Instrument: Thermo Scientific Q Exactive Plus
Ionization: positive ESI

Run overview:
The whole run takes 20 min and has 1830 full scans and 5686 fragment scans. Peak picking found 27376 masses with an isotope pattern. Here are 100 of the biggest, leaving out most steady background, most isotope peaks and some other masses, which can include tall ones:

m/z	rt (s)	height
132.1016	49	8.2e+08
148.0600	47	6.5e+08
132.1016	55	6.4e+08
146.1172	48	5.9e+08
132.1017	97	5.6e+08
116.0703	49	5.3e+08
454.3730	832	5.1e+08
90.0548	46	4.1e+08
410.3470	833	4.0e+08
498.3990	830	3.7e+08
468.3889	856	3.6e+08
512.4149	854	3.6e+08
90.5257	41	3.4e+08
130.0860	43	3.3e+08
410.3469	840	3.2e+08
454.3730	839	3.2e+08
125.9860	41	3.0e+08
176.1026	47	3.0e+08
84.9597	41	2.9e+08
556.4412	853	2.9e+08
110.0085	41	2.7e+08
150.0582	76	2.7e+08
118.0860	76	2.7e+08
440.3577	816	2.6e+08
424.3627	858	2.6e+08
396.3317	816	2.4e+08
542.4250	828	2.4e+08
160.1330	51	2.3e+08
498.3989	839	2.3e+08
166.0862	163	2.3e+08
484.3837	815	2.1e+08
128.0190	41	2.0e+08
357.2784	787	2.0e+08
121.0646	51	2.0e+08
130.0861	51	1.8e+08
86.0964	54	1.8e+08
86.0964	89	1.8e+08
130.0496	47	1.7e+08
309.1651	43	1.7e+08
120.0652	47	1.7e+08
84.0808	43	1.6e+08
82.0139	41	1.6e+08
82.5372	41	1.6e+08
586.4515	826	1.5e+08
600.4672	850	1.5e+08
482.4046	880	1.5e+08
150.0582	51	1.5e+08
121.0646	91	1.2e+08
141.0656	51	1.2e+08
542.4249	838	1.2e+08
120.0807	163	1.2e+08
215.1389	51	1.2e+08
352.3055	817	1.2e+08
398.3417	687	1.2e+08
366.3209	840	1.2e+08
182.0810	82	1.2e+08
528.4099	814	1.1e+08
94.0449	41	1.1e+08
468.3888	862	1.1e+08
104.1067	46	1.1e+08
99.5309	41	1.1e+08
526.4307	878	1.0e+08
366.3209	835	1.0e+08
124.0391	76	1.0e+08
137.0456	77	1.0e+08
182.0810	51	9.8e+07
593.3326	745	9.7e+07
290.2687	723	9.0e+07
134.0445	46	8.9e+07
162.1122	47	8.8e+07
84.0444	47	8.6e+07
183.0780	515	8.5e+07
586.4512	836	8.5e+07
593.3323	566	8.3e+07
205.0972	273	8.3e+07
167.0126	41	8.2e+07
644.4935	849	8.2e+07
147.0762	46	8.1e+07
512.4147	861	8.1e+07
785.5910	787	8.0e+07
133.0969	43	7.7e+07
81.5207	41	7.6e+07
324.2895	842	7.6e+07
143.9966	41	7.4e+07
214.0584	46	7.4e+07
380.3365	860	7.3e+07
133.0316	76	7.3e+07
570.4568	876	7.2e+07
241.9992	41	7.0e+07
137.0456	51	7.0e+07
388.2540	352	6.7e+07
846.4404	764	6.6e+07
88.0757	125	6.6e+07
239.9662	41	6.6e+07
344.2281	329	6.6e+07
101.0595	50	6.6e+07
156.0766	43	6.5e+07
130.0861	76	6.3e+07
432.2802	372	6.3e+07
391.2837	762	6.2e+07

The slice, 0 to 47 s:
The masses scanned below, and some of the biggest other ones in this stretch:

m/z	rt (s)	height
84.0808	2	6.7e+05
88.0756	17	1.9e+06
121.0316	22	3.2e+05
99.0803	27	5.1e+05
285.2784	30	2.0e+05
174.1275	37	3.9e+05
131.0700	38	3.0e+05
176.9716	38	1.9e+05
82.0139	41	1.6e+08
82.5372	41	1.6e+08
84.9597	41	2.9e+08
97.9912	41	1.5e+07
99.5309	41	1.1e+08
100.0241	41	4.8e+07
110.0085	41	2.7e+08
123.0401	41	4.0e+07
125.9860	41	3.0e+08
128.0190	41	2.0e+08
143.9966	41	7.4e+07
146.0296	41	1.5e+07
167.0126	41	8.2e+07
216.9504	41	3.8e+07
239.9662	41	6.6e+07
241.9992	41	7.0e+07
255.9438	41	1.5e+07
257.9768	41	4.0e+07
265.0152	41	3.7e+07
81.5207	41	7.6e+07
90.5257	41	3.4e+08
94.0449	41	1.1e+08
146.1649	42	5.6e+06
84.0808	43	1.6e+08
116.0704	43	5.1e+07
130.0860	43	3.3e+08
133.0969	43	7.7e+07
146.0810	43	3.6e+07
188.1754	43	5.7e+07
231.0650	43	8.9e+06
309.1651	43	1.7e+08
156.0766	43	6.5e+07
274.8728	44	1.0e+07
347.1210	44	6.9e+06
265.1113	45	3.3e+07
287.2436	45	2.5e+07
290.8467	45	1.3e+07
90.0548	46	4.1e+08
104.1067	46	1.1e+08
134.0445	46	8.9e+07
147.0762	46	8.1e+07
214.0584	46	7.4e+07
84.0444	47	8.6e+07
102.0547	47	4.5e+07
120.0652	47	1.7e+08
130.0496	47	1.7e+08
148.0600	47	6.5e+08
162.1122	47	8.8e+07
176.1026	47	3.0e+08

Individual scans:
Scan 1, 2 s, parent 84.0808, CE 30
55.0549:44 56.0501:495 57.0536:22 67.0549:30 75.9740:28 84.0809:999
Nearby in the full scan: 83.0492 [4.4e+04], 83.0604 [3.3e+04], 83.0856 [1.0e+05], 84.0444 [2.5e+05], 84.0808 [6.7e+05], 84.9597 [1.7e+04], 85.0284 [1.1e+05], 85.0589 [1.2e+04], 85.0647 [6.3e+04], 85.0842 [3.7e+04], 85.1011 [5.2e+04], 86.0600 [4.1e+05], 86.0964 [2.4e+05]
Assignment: Ion formula C5H10N+; adduct and structure open. Confidence 1.00.
Fragment ions:
  55.0549 = C4H7+ (loss of CH3N)
  56.0501 = C3H6N+ (loss of C2H4)
  67.0549 = C5H7+ (loss of NH3)
  84.0809 = C5H10N+ (precursor)

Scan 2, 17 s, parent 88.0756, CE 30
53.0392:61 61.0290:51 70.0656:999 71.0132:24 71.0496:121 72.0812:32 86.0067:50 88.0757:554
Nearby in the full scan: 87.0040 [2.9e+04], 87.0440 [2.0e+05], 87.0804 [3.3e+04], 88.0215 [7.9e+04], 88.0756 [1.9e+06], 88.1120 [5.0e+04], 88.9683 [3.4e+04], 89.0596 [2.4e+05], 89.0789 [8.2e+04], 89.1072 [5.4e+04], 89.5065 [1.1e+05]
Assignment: C4H10NO+; most likely C4H9NO as [M+H]+. No structure assigned. Confidence 0.95.
Fragment ions:
  53.0392 = C4H5+ (loss of H2O + NH3)
  70.0656 = C4H8N+ (loss of H2O)
  71.0496 = C4H7O+ (loss of NH3)
  88.0757 = C4H10NO+ (precursor)
Chance of each structure for C4H9NO [M+H]+:
  3-iminobutan-2-ol, CC(=N)C(C)O, p=13%
  4-iminobutan-2-ol, CC(O)CC=N, p=8%
  4-iminobutan-1-ol, N=CCCCO, p=5%
  none of these, p=74%

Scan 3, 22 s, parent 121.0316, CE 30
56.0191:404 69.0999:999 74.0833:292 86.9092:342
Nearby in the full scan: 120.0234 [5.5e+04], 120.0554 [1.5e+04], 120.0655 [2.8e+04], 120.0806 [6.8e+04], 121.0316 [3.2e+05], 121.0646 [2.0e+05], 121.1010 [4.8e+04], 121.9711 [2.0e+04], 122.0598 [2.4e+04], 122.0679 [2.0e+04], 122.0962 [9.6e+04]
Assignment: Ion formula probably C4H9O2S+. Much of the strong signal is not assigned to this ion.

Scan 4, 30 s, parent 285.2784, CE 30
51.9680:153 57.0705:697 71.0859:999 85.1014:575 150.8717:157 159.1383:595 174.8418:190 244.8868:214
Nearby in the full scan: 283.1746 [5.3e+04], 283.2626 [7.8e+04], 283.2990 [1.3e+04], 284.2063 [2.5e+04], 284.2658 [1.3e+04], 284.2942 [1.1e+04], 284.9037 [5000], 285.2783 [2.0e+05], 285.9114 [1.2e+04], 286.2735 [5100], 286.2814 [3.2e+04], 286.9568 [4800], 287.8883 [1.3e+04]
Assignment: Ion formula C18H37O2+; adduct and structure open. Confidence 1.00. Class: Fatty Acyls.
Fragment ions:
  57.0705 = C4H9+
  71.0859 = C5H11+
  85.1014 = C6H13+
  159.1383 = C9H19O2+ (loss of C9H18)
Chance of each structure for C18H36O2 [M+H]+:
  7-Methyloctyl 7-methyloctanoate, CC(C)CCCCCCOC(=O)CCCCCC(C)C, p=7%
  nonyl 7-methyloctanoate, CCCCCCCCCOC(=O)CCCCCC(C)C, p=4%
  none of these, p=89%

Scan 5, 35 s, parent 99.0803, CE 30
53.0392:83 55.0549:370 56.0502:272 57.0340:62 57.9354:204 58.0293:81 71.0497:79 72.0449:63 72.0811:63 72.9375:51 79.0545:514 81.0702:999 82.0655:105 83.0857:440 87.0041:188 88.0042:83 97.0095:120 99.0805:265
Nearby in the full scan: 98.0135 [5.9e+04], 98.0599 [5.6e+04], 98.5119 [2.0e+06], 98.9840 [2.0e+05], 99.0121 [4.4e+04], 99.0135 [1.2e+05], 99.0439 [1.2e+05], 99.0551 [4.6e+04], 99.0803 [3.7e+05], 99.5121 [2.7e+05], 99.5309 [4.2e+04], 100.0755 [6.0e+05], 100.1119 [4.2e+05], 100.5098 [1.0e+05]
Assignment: C6H11O+; most likely C6H10O as [M+H]+. No structure assigned. The spectrum may be mixed.

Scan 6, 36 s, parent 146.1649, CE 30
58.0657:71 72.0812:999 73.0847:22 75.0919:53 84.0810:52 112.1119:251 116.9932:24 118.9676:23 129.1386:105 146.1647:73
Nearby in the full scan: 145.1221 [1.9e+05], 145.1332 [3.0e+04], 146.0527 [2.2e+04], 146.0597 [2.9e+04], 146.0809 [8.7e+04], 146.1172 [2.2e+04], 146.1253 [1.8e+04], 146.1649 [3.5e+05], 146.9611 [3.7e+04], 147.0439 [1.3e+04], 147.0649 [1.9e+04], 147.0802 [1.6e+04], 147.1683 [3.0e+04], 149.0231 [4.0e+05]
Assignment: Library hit: spermidine; C7H19N3; [M+H]+; NCCCCNCCCN. Class: Organonitrogen compounds.
Fragment ions:
  58.0657 = C3H8N+ (loss of C4H12N2)
  72.0812 = C4H10N+ (piece *CCCCN)
  75.0919 = C3H11N2+ (loss of C4H9N)
  129.1386 = C7H17N2+ (loss of NH3)
  146.1647 = C7H20N3+ (precursor)

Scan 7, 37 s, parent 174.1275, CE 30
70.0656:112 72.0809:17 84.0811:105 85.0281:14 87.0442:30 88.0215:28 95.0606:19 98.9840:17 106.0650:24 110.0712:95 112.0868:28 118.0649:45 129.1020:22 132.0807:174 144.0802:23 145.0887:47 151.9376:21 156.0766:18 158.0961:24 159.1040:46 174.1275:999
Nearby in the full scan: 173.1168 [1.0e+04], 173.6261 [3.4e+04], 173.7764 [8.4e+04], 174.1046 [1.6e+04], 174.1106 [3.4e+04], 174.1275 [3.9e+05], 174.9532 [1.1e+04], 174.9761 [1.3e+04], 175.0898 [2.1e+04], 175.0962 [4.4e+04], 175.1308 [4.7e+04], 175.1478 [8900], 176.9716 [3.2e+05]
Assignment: Ion formula C12H16N+; adduct and structure open. Confidence 1.00.
Fragment ions:
  70.0656 = C4H8N+ (loss of C8H8)
  72.0809 = C4H10N+ (loss of C8H6)
  84.0811 = C5H10N+ (loss of C7H6)
  106.0650 = C7H8N+ (loss of C5H8)
  118.0649 = C8H8N+ (loss of C4H8)
  132.0807 = C9H10N+ (loss of C3H6)
  144.0802 = C10H10N+ (loss of C2H6)
  145.0887 = C10H11N+•
  158.0961 = C11H12N+ (loss of CH4)
  159.1040 = C11H13N+•
  174.1275 = C12H16N+ (precursor)
Chance of each structure for C12H15N [M+H]+:
  2,2,4-Trimethyl-1,2-dihydroquinoline, CC1=CC(C)(C)Nc2ccccc21, p=43%
  2,2,3-trimethyl-1H-quinoline, CC1=Cc2ccccc2NC1(C)C, p=4%
  none of these, p=53%

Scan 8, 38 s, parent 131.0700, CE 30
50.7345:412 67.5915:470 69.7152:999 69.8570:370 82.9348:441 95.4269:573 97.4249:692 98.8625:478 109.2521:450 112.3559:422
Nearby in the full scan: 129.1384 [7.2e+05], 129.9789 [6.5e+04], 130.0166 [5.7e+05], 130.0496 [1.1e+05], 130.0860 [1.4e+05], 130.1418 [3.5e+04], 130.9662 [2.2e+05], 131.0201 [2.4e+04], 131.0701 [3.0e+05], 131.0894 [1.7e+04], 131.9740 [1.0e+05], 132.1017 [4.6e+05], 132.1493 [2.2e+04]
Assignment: Ion formula probably C6H11O3+. This ion alone may not settle the call. Much of the strong signal is not assigned to this ion. The spectrum may be mixed.

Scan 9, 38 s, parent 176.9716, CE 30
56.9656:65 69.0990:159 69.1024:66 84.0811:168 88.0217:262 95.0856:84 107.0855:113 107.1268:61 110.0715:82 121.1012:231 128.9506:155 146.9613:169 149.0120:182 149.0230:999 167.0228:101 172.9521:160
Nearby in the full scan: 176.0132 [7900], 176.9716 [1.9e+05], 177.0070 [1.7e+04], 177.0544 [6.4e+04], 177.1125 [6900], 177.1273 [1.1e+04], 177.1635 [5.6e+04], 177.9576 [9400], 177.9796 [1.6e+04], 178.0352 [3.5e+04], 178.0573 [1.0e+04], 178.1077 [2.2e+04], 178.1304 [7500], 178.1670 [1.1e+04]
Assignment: Likely inorganic or metal-containing ion. A better scan would help confirm this. Confidence 0.78.

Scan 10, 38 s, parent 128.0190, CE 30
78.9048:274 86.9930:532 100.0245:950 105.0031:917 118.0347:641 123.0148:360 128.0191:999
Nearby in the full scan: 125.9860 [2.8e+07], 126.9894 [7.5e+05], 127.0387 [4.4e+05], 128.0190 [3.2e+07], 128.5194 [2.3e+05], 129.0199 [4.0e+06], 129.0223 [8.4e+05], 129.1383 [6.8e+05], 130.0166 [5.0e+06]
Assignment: Probably not a sample metabolite as such: magnesium adduct ion, MgC3H6NO3+. Confidence 0.73.

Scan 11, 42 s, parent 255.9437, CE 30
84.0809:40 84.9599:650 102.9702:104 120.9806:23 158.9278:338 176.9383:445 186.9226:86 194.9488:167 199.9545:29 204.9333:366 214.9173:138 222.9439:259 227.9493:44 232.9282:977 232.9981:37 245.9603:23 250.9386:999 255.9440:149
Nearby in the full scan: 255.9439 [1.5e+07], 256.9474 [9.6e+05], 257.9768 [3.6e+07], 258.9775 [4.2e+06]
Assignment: Likely inorganic or metal-containing ion. Confidence 0.80.

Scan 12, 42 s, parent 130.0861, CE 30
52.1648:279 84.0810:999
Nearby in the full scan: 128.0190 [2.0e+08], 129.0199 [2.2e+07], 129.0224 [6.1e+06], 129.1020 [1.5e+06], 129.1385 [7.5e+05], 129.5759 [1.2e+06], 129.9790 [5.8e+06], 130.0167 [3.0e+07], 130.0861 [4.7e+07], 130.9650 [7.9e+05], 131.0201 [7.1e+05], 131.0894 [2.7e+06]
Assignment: Ion formula C6H12NO2+; adduct and structure open. Possibly formed in the source. Confidence 0.91.
Fragment ions:
  84.0810 = C5H10N+ (loss of CH2O2)

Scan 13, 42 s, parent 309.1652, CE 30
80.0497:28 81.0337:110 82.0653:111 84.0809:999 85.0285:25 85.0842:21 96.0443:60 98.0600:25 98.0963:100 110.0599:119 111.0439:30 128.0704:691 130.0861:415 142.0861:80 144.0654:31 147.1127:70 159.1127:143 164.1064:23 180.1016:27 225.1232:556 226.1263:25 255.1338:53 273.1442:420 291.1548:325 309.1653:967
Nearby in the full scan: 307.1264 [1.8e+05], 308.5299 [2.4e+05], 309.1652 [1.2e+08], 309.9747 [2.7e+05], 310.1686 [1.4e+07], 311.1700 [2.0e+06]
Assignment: Level 2: fructosyl-lysine | C12H24N2O7 | [M+H]+ | NC(CCCCNCC(=O)C(O)C(O)C(O)CO)C(=O)O. Compound class: Organic acids and derivatives > Carboxylic acids and derivatives.
Fragment ions:
  80.0497 = C5H6N+
  81.0337 = C5H5O+
  82.0653 = C5H8N+
  84.0809 = C5H10N+
  85.0285 = C4H5O2+
  96.0443 = C5H6NO+
  98.0600 = C5H8NO+
  98.0963 = C6H12N+
  110.0599 = C6H8NO+
  111.0439 = C6H7O2+
  128.0704 = C6H10NO2+ (loss of C6H15NO5)
  130.0861 = C6H12NO2+ (piece *CCCCC(N)C(=O)O)
  144.0654 = C6H10NO3+ (loss of C6H15NO4)
  147.1127 = C6H15N2O2+ (piece *NCCCCC(N)C(=O)O)
  159.1127 = C7H15N2O2+ (piece *CNCCCCC(N)C(=O)O)
  164.1064 = C10H14NO+
  180.1016 = C10H14NO2+
  225.1232 = C11H17N2O3+
  255.1338 = C12H19N2O4+ (loss of 3 H2O)
  273.1442 = C12H21N2O5+ (loss of 2 H2O)
  291.1548 = C12H23N2O6+ (loss of H2O)
  309.1653 = C12H25N2O7+ (precursor)

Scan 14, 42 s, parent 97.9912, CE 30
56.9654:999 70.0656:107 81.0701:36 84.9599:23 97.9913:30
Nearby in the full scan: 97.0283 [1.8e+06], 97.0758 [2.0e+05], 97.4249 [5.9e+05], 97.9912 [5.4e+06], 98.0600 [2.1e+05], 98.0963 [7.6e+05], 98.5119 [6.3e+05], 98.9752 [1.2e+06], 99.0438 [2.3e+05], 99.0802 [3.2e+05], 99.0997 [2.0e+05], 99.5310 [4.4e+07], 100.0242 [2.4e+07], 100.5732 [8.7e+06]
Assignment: Likely inorganic or metal-containing ion. Confidence 0.80.

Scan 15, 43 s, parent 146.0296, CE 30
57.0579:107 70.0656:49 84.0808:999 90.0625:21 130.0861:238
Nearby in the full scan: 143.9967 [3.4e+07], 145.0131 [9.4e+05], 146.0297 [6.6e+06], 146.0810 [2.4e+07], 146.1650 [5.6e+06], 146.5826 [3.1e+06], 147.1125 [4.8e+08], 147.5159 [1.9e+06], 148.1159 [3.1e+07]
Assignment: Probably not a sample metabolite as such: magnesium adduct ion, MgC3H8NO4+. A better scan would help confirm this. Confidence 0.79. The spectrum may be mixed.

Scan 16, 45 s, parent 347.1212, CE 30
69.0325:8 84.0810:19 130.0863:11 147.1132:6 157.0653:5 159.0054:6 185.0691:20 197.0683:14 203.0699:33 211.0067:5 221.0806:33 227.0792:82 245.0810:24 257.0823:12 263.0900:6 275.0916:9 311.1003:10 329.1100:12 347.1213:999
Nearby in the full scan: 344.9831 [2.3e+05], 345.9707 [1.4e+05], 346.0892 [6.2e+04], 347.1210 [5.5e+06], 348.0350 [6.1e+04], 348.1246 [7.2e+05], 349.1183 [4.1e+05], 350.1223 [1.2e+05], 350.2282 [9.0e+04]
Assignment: Elutes with scan 13, and together they fit one molecule, C12H24N2O7, as [M+H]+ there and [M+K]+ here. Likely fructosyl-lysine, NC(CCCCNCC(=O)C(O)C(O)C(O)CO)C(=O)O (C12H24N2O7, [M+K]+). Confidence 0.76. Class: Carboxylic acids and derivatives. This ion alone may not settle the call.
Fragment ions:
  84.0810 = C5H10N+
  130.0863 = C6H12NO2+ (piece *CCCCC(N)C(=O)O)
  147.1132 = C6H15N2O2+ (piece *NCCCCC(N)C(=O)O)
  157.0653 = C11H9O+
  159.0054 = C4H8KO4+ (loss of C8H16N2O3)
  185.0691 = C6H14KN2O2+ (loss of C6H10O5)
  197.0683 = C7H14KN2O2+ (loss of C5H10O5)
  203.0699 = C10H14KNO+•
  227.0792 = C8H16KN2O3+ (loss of C4H8O4)
  263.0900 = C9H20KO6+ (loss of C3H4N2O)
  311.1003 = C12H20KN2O5+ (loss of 2 H2O)
  329.1100 = C12H22KN2O6+ (loss of H2O)
  347.1213 = C12H24KN2O7+ (precursor)

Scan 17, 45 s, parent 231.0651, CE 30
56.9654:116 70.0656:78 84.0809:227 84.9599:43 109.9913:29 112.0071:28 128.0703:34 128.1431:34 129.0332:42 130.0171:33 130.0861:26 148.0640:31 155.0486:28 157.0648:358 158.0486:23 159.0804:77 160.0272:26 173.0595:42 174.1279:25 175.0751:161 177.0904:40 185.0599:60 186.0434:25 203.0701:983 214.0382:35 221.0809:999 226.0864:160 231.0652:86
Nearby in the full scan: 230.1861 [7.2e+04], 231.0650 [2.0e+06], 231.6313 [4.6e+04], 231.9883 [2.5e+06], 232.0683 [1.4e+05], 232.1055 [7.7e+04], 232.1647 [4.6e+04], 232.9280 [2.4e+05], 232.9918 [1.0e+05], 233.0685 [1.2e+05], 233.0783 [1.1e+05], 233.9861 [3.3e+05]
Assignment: Mass differences fit CO to 203.0701, C2H2O3 to 157.0648. Fragments with one fitting formula: 84.0809 C5H10N+, 70.0656 C4H8N+. Formula: undetermined. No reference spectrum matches.

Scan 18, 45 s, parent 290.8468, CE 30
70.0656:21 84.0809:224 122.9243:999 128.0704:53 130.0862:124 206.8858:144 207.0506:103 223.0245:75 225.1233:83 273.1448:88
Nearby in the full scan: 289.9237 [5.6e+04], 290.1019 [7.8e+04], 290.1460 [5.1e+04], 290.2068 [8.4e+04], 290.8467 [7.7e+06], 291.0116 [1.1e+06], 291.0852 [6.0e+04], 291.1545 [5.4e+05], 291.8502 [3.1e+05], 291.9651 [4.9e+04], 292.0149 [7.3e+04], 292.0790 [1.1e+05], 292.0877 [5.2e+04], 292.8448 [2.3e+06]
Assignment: Likely inorganic or metal-containing ion. A better scan would help confirm this. Confidence 0.78.

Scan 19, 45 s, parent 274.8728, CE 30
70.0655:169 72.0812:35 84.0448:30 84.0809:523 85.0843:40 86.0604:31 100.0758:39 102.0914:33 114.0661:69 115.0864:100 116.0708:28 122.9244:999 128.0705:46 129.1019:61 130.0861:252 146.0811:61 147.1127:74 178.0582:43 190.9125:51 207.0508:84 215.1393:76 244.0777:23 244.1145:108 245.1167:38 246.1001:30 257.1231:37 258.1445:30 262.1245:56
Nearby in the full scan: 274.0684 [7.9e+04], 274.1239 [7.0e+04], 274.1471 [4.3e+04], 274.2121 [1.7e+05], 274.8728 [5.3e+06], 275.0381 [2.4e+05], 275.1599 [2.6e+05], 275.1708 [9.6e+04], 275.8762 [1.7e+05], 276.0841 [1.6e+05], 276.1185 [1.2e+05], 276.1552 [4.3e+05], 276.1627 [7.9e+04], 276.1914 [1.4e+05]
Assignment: Fragments with one fitting formula: 70.0655 C4H8N+. Formula: undetermined. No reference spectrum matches.

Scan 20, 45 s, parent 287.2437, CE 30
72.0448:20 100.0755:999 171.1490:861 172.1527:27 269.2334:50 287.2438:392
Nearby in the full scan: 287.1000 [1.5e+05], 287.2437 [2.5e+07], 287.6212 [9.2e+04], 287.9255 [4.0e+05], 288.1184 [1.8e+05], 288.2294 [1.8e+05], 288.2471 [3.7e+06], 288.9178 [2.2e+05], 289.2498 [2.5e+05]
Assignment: [M+H]+ of C14H30N4O2; best candidate, uncertain: N1,N12-Diacetylspermine, CC(=O)NCCCNCCCCNCCCNC(C)=O. Confidence 0.61. Class: Carboximidic acids and derivatives.
Fragment ions:
  100.0755 = C5H10NO+ (loss of C9H21N3O)
  171.1490 = C9H19N2O+ (loss of C5H12N2O)
  269.2334 = C14H29N4O+ (loss of H2O)
  287.2438 = C14H31N4O2+ (precursor)
Chance of each structure for C14H30N4O2 [M+H]+:
  N1,N12-Diacetylspermine, CC(=O)NCCCNCCCCNCCCNC(C)=O, p=61%
  none of these, p=39%

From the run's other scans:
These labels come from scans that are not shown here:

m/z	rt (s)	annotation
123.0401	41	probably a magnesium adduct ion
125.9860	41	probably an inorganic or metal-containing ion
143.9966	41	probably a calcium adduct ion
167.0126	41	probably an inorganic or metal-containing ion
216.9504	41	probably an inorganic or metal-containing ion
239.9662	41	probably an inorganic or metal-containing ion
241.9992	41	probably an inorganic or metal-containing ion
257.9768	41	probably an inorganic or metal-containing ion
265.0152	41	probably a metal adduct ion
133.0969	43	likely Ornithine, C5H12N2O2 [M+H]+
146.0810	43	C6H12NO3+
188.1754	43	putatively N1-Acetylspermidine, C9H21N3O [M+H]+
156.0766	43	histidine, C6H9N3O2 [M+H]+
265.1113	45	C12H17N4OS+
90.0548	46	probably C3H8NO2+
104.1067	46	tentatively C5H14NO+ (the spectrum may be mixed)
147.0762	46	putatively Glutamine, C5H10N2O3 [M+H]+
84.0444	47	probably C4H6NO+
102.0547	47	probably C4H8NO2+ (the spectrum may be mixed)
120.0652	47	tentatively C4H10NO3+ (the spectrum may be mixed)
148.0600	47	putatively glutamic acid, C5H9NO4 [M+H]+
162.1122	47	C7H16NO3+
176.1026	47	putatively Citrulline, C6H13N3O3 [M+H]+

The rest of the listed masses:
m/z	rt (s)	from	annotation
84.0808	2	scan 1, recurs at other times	C5H10N+ (perhaps background, or a peak's tail)
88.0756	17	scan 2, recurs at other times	probably C4H9NO [M+H]+ (perhaps background, or a peak's tail)
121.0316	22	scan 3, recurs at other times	tentatively C4H9O2S+ (the spectrum may be mixed) (perhaps background, or a peak's tail)
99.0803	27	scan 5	probably C6H10O [M+H]+ (the spectrum may be mixed)
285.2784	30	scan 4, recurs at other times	C18H37O2+ (perhaps background, or a peak's tail)
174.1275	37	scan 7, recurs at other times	C12H16N+ (perhaps background, or a peak's tail)
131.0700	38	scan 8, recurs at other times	tentatively C6H11O3+ (the spectrum may be mixed) (perhaps background, or a peak's tail)
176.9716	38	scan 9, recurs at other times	probably an inorganic or metal-containing ion (perhaps background, or a peak's tail)
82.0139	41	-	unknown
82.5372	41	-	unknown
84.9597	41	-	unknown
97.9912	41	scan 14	probably an inorganic or metal-containing ion
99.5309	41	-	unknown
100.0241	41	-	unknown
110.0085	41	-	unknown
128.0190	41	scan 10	probably a magnesium adduct ion
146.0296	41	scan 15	probably a magnesium adduct ion
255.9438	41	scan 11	probably an inorganic or metal-containing ion
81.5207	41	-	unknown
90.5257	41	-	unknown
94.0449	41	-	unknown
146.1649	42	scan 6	putatively spermidine, C7H19N3 [M+H]+
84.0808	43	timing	probably an in-source fragment of the molecule that gives 309.1651 (putatively fructosyl-lysine)
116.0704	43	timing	probably [M+H-NH3]+ of the molecule that gives 133.0969 (likely Ornithine)
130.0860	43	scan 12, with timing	C6H12NO2+, probably an in-source fragment of the molecule that gives 309.1651 (putatively fructosyl-lysine)
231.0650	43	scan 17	unknown
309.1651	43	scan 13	putatively fructosyl-lysine, C12H24N2O7 [M+H]+
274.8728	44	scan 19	unknown
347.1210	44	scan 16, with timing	probably [M+K]+ of the molecule that gives 309.1651 (putatively fructosyl-lysine)
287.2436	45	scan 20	tentatively N1,N12-Diacetylspermine, C14H30N4O2 [M+H]+
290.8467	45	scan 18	probably an inorganic or metal-containing ion
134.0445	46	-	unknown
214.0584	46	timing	probably [M+K]+ of the molecule that gives 176.1026 (putatively Citrulline)
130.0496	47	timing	probably [M+H-NH3]+ of the molecule that gives 147.0762 (putatively Glutamine)

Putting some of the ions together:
- At 43 s, 4 masses probably come from one molecule, putatively fructosyl-lysine (C12H24N2O7): 309.1651 [M+H]+, 347.1210 [M+K]+, 84.0808 fragment and 130.0860 fragment.
- At 43 s, 2 masses probably come from one molecule, likely Ornithine (C5H12N2O2): 133.0969 [M+H]+ and 116.0704 [M+H-NH3]+.
- At 46 s, 2 masses probably come from one molecule, putatively Glutamine (C5H10N2O3): 147.0762 [M+H]+ and 130.0496 [M+H-NH3]+.
- At 47 s, 2 masses probably come from one molecule, putatively Citrulline (C6H13N3O3): 176.1026 [M+H]+ and 214.0584 [M+K]+.